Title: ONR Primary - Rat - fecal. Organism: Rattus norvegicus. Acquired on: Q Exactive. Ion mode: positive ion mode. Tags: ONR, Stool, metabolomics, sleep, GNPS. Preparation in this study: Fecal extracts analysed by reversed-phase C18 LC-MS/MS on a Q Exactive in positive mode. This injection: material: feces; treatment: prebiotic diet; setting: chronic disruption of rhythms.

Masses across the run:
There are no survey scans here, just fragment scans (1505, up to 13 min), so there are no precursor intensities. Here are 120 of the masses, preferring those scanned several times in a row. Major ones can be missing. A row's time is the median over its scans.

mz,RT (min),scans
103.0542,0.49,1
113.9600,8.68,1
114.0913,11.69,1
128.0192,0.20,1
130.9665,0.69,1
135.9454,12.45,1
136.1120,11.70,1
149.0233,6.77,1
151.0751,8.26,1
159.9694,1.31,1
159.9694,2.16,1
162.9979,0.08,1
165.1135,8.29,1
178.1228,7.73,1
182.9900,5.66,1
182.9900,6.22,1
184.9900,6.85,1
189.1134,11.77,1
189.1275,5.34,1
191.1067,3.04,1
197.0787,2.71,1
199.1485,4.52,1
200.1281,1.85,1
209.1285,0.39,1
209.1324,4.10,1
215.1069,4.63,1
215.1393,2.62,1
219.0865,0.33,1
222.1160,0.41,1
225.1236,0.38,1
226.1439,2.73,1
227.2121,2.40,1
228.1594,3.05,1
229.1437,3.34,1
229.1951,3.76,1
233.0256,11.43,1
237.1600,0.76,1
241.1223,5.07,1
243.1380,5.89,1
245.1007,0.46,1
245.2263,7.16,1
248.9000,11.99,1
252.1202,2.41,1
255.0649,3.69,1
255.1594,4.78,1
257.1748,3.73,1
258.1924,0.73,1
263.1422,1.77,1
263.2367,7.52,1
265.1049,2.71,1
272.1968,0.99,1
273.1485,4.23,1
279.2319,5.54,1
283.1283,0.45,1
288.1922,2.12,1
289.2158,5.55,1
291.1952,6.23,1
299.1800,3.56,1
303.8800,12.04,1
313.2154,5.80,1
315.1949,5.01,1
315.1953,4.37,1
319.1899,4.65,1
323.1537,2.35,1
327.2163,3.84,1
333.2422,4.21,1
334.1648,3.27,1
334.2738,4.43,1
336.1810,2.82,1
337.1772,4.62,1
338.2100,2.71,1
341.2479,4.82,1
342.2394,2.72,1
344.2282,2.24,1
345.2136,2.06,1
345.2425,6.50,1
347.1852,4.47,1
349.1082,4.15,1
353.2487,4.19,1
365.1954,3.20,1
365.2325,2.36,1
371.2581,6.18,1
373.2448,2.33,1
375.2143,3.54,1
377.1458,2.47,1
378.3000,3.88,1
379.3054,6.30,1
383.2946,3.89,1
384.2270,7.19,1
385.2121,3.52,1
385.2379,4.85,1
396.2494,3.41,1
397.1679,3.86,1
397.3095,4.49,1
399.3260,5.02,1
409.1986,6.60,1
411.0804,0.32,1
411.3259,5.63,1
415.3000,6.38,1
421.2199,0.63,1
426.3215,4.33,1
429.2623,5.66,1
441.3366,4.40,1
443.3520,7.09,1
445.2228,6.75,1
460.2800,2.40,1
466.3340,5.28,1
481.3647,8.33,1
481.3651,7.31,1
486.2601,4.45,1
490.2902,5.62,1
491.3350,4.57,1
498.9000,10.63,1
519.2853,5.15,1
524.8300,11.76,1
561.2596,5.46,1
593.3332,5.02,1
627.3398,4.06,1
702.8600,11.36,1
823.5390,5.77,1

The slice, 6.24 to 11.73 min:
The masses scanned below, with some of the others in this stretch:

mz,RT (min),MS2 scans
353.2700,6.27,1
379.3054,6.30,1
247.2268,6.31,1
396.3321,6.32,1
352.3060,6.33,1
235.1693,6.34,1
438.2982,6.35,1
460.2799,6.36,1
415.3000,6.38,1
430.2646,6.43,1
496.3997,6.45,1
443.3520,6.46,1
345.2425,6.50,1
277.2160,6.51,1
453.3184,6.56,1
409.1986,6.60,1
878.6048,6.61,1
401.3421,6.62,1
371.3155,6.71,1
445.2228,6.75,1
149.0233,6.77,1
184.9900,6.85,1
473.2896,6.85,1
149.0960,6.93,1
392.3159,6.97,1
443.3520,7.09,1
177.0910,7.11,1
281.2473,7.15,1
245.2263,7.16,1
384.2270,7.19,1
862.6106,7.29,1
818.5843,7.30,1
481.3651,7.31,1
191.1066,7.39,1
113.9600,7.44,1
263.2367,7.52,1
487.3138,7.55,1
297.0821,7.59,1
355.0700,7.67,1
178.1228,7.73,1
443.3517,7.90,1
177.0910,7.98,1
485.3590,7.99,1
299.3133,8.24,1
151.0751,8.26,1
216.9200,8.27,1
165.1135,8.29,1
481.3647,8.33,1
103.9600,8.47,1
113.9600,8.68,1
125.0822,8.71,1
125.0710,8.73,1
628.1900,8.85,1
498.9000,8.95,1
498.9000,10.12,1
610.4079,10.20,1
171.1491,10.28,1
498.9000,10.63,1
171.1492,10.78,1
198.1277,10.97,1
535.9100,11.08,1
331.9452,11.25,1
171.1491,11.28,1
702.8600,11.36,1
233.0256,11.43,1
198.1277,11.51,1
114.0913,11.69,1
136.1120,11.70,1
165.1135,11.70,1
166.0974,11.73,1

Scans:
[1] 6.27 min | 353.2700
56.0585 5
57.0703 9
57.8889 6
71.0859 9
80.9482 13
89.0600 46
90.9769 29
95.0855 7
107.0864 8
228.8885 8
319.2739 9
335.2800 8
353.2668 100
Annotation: Low-mass fragments fit 95.0855 C7H11+, 89.0600 C4H9O2+, 71.0859 C5H11+, 57.0703 C4H9+.

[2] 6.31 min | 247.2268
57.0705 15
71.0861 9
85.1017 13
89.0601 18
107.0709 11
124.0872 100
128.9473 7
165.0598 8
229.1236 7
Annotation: Low-mass fragments fit 107.0709 C4H11O3+, 89.0601 C4H9O2+, 85.1017 C6H13+, 71.0861 C5H11+, 57.0705 C4H9+.

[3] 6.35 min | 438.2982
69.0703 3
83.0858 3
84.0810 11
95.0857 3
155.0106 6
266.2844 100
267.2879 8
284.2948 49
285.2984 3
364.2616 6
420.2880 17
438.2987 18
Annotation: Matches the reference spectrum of LPE O-16:1: C21H44NO6P, ion [M+H]+.

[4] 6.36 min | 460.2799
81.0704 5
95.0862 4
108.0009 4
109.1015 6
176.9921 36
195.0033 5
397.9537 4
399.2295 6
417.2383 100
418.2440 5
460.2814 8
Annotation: Appears at about the same time as scan 3, and the two masses fit one molecule, C21H44NO6P, as [M+H]+ there and [M+Na]+ here. A weak lead: LPE O-16:1, C21H44NO6P, [M+Na]+. (p = 0.53)

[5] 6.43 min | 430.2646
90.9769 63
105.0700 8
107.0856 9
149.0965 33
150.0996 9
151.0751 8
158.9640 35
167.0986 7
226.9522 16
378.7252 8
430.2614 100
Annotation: Low-mass fragments fit 149.0965 C10H13O+, 107.0856 C8H11+, 105.0700 C8H9+.

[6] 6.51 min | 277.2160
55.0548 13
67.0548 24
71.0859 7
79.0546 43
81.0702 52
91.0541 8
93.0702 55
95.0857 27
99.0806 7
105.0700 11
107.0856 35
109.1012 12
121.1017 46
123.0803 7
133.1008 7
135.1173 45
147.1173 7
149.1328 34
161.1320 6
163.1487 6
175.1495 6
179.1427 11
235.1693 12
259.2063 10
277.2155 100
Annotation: Ion formula C18H29O2+; adduct and structure open. (p = 1.00)

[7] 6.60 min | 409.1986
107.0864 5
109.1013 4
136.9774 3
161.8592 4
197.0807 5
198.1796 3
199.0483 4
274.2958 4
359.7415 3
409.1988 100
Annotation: Ion formula C23H30NaO5+; adduct and structure open. This ion alone may not settle the call.

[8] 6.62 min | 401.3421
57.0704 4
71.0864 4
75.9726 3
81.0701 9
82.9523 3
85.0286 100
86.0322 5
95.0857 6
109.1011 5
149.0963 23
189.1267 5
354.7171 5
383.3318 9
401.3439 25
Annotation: Best ion formula, uncertain: C27H45O2+. The call may need more than this one scan. (p = 0.60)

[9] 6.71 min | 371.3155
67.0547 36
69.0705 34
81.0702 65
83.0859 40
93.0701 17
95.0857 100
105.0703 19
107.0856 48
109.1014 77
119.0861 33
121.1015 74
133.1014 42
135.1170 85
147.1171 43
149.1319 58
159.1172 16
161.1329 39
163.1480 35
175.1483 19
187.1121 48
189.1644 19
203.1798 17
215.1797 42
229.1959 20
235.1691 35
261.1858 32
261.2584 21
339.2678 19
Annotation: Likely formula C22H42O4 ([M+H]+, ion C22H43O4+). (p = 0.75).
Candidates for C22H42O4 [M+H]+, with the chance of each: Docosanedioate, O=C(O)CCCCCCCCCCCCCCCCCCCCC(=O)O 0.18 | something else 0.82

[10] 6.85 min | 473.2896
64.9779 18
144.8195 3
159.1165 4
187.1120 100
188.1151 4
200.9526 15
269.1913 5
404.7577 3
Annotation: Formula candidates: C28H41O6+ 0.50. If right, neutral C28H40O6, [M+H]+.

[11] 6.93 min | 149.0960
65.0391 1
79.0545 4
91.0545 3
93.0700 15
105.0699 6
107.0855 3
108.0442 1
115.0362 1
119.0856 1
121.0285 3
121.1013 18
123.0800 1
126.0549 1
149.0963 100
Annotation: Ion formula C10H13O+; adduct and structure open. (p = 1.00)

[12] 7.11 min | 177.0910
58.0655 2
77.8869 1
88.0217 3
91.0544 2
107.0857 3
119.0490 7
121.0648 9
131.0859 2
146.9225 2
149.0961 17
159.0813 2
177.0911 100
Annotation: Ion formula C11H13O2+; adduct and structure open. (p = 1.00)

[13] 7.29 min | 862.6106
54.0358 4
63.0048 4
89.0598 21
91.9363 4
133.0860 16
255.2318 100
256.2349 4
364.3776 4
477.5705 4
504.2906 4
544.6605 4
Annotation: [M+NH4]+ of C42H84O16; probably CCCCCCCCCCCCCC(=O)OCCOCCOCCOCCOCCOCCOCCOCCOCCOCCOCCOCCOCCOCCO or a near isomer. (p = 0.75) Likely class: Fatty Acyls.

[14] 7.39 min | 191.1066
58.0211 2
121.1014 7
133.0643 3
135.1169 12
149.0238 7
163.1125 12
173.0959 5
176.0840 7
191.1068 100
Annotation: Ion formula C12H15O2+; adduct and structure open. (p = 1.00)

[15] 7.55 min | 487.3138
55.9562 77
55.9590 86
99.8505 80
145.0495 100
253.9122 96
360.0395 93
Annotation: Best ion formula, uncertain: C26H44N2NaO5+. This ion alone may not settle the call.

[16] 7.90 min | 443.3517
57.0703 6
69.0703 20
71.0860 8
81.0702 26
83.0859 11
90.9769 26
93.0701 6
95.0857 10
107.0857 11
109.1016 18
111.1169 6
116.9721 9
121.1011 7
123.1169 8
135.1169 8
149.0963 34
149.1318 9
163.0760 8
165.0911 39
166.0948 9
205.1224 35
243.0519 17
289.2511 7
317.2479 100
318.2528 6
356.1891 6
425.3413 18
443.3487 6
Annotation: Ion formula C29H47O3+; adduct and structure open. (p = 1.00)

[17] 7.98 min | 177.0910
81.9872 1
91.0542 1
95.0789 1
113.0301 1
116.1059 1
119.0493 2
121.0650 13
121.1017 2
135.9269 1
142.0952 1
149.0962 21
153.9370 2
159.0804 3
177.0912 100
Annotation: Ion formula C11H13O2+; adduct and structure open. (p = 1.00)

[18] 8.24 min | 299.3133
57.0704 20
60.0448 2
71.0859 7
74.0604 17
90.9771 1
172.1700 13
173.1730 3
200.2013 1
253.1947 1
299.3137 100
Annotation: Low-mass fragments fit 74.0604 C3H8NO+, 71.0859 C5H11+, 60.0448 C2H6NO+, 57.0704 C4H9+.

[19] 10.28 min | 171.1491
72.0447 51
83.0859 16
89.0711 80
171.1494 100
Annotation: Likely formula C9H18N2O ([M+H]+, ion C9H19N2O+). (p = 0.90).
Candidates for C9H18N2O [M+H]+, with the chance of each: 3-Cyclohexyl-1,1-dimethylurea, CN(C)C(=O)NC1CCCCC1 0.28 | something else 0.72

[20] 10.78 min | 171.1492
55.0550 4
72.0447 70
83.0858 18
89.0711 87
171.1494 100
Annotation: Likely formula C9H18N2O ([M+H]+, ion C9H19N2O+). (p = 0.91).
Candidates for C9H18N2O [M+H]+, with the chance of each: 3-Cyclohexyl-1,1-dimethylurea, CN(C)C(=O)NC1CCCCC1 0.28 | something else 0.72

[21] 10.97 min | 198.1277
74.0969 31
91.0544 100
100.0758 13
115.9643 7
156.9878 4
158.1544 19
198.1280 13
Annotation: Ion formula C14H16N+; adduct and structure open. (p = 1.00)

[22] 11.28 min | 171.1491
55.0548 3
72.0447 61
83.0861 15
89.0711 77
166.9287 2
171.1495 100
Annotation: Likely formula C9H18N2O ([M+H]+, ion C9H19N2O+). (p = 0.90).
Candidates for C9H18N2O [M+H]+, with the chance of each: 3-Cyclohexyl-1,1-dimethylurea, CN(C)C(=O)NC1CCCCC1 0.28 | something else 0.72

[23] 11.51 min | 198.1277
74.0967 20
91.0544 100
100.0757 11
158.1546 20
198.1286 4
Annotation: Ion formula C14H16N+; adduct and structure open. (p = 1.00) Likely class: Benzene and substituted derivatives.

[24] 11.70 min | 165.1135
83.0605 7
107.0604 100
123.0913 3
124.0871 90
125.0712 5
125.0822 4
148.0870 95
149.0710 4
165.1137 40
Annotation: Ion formula C8H13N4+; adduct and structure open. (p = 1.00)

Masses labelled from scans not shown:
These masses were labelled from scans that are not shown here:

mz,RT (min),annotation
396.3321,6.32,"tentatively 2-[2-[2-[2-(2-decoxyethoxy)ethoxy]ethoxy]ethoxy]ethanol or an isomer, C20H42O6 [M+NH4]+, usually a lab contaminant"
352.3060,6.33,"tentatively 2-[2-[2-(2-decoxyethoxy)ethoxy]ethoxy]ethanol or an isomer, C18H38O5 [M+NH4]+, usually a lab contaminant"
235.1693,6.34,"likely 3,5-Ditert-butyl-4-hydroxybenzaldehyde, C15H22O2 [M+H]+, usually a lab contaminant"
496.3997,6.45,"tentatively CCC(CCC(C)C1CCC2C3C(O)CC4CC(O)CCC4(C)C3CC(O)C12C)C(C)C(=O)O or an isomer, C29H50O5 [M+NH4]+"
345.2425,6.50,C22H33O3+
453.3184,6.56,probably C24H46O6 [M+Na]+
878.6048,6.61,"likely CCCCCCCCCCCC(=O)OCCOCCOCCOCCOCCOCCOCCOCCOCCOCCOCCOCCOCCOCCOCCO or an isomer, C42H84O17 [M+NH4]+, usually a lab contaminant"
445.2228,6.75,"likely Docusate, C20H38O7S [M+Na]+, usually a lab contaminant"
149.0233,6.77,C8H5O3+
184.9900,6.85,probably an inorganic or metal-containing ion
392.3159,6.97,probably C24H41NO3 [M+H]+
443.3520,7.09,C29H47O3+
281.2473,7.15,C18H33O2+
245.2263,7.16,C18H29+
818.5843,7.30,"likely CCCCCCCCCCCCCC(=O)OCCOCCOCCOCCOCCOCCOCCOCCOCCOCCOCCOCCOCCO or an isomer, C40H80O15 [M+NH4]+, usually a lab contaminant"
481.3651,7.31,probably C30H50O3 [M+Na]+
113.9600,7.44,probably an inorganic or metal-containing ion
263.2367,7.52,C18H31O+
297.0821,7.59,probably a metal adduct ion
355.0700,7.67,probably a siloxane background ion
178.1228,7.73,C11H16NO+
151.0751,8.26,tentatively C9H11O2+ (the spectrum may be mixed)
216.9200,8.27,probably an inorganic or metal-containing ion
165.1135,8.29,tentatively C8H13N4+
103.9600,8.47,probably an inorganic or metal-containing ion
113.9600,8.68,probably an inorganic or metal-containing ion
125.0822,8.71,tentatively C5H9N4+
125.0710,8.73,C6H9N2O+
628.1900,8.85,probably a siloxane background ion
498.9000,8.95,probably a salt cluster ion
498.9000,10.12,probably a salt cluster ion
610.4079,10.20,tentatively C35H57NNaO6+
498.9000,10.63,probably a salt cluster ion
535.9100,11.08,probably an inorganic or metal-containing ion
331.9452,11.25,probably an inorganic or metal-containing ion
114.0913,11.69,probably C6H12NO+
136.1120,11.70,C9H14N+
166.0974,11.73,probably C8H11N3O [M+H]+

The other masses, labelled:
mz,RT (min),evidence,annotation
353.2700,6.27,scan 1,unknown
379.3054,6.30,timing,"probably [M+H]+ of the molecule that gives 396.3321 (C20H42O6), usually a lab contaminant"
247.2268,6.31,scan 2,unknown
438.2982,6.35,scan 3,"putatively LPE O-16:1, C21H44NO6P [M+H]+"
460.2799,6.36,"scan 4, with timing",probably [M+Na]+ of the molecule that gives 438.2982 (putatively LPE O-16:1)
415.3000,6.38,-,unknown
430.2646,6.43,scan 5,unknown
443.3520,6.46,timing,probably [M+H-2H2O]+ of the molecule that gives 496.3997 (C29H50O5)
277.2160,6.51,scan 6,C18H29O2+
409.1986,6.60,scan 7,probably C23H30NaO5+
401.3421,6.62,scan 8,tentatively C27H45O2+
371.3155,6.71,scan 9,probably C22H42O4 [M+H]+
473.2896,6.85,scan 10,unknown
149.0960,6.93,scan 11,C10H13O+
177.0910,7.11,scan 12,C11H13O2+
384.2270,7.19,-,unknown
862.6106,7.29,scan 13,"likely CCCCCCCCCCCCCC(=O)OCCOCCOCCOCCOCCOCCOCCOCCOCCOCCOCCOCCOCCOCCO or an isomer, C42H84O16 [M+NH4]+, usually a lab contaminant"
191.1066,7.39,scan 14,C12H15O2+
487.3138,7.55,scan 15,tentatively C26H44N2NaO5+
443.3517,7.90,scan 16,C29H47O3+
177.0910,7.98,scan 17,C11H13O2+
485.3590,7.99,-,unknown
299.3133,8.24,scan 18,unknown
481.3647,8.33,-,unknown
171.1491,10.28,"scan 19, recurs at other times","probably C9H18N2O [M+H]+ (perhaps background, or a peak's tail)"
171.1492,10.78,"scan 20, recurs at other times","probably C9H18N2O [M+H]+ (perhaps background, or a peak's tail)"
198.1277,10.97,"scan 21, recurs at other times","C14H16N+ (perhaps background, or a peak's tail)"
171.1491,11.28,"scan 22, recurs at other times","probably C9H18N2O [M+H]+ (perhaps background, or a peak's tail)"
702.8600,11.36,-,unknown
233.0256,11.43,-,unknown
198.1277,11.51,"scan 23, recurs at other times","C14H16N+ (perhaps background, or a peak's tail)"
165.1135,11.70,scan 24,C8H13N4+

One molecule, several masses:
- At 6.32 min, 2 masses probably come from one molecule, tentatively 2-[2-[2-[2-(2-decoxyethoxy)ethoxy]ethoxy]ethoxy]ethanol or an isomer (C20H42O6), usually a lab contaminant: 396.3321 [M+NH4]+ and 379.3054 [M+H]+.
- At 6.35 min, 2 masses probably come from one molecule, putatively LPE O-16:1 (C21H44NO6P): 438.2982 [M+H]+ and 460.2799 [M+Na]+.
- At 6.45 min, 2 masses probably come from one molecule, tentatively CCC(CCC(C)C1CCC2C3C(O)CC4CC(O)CCC4(C)C3CC(O)C12C)C(C)C(=O)O or an isomer (C29H50O5): 496.3997 [M+NH4]+ and 443.3520 [M+H-2H2O]+.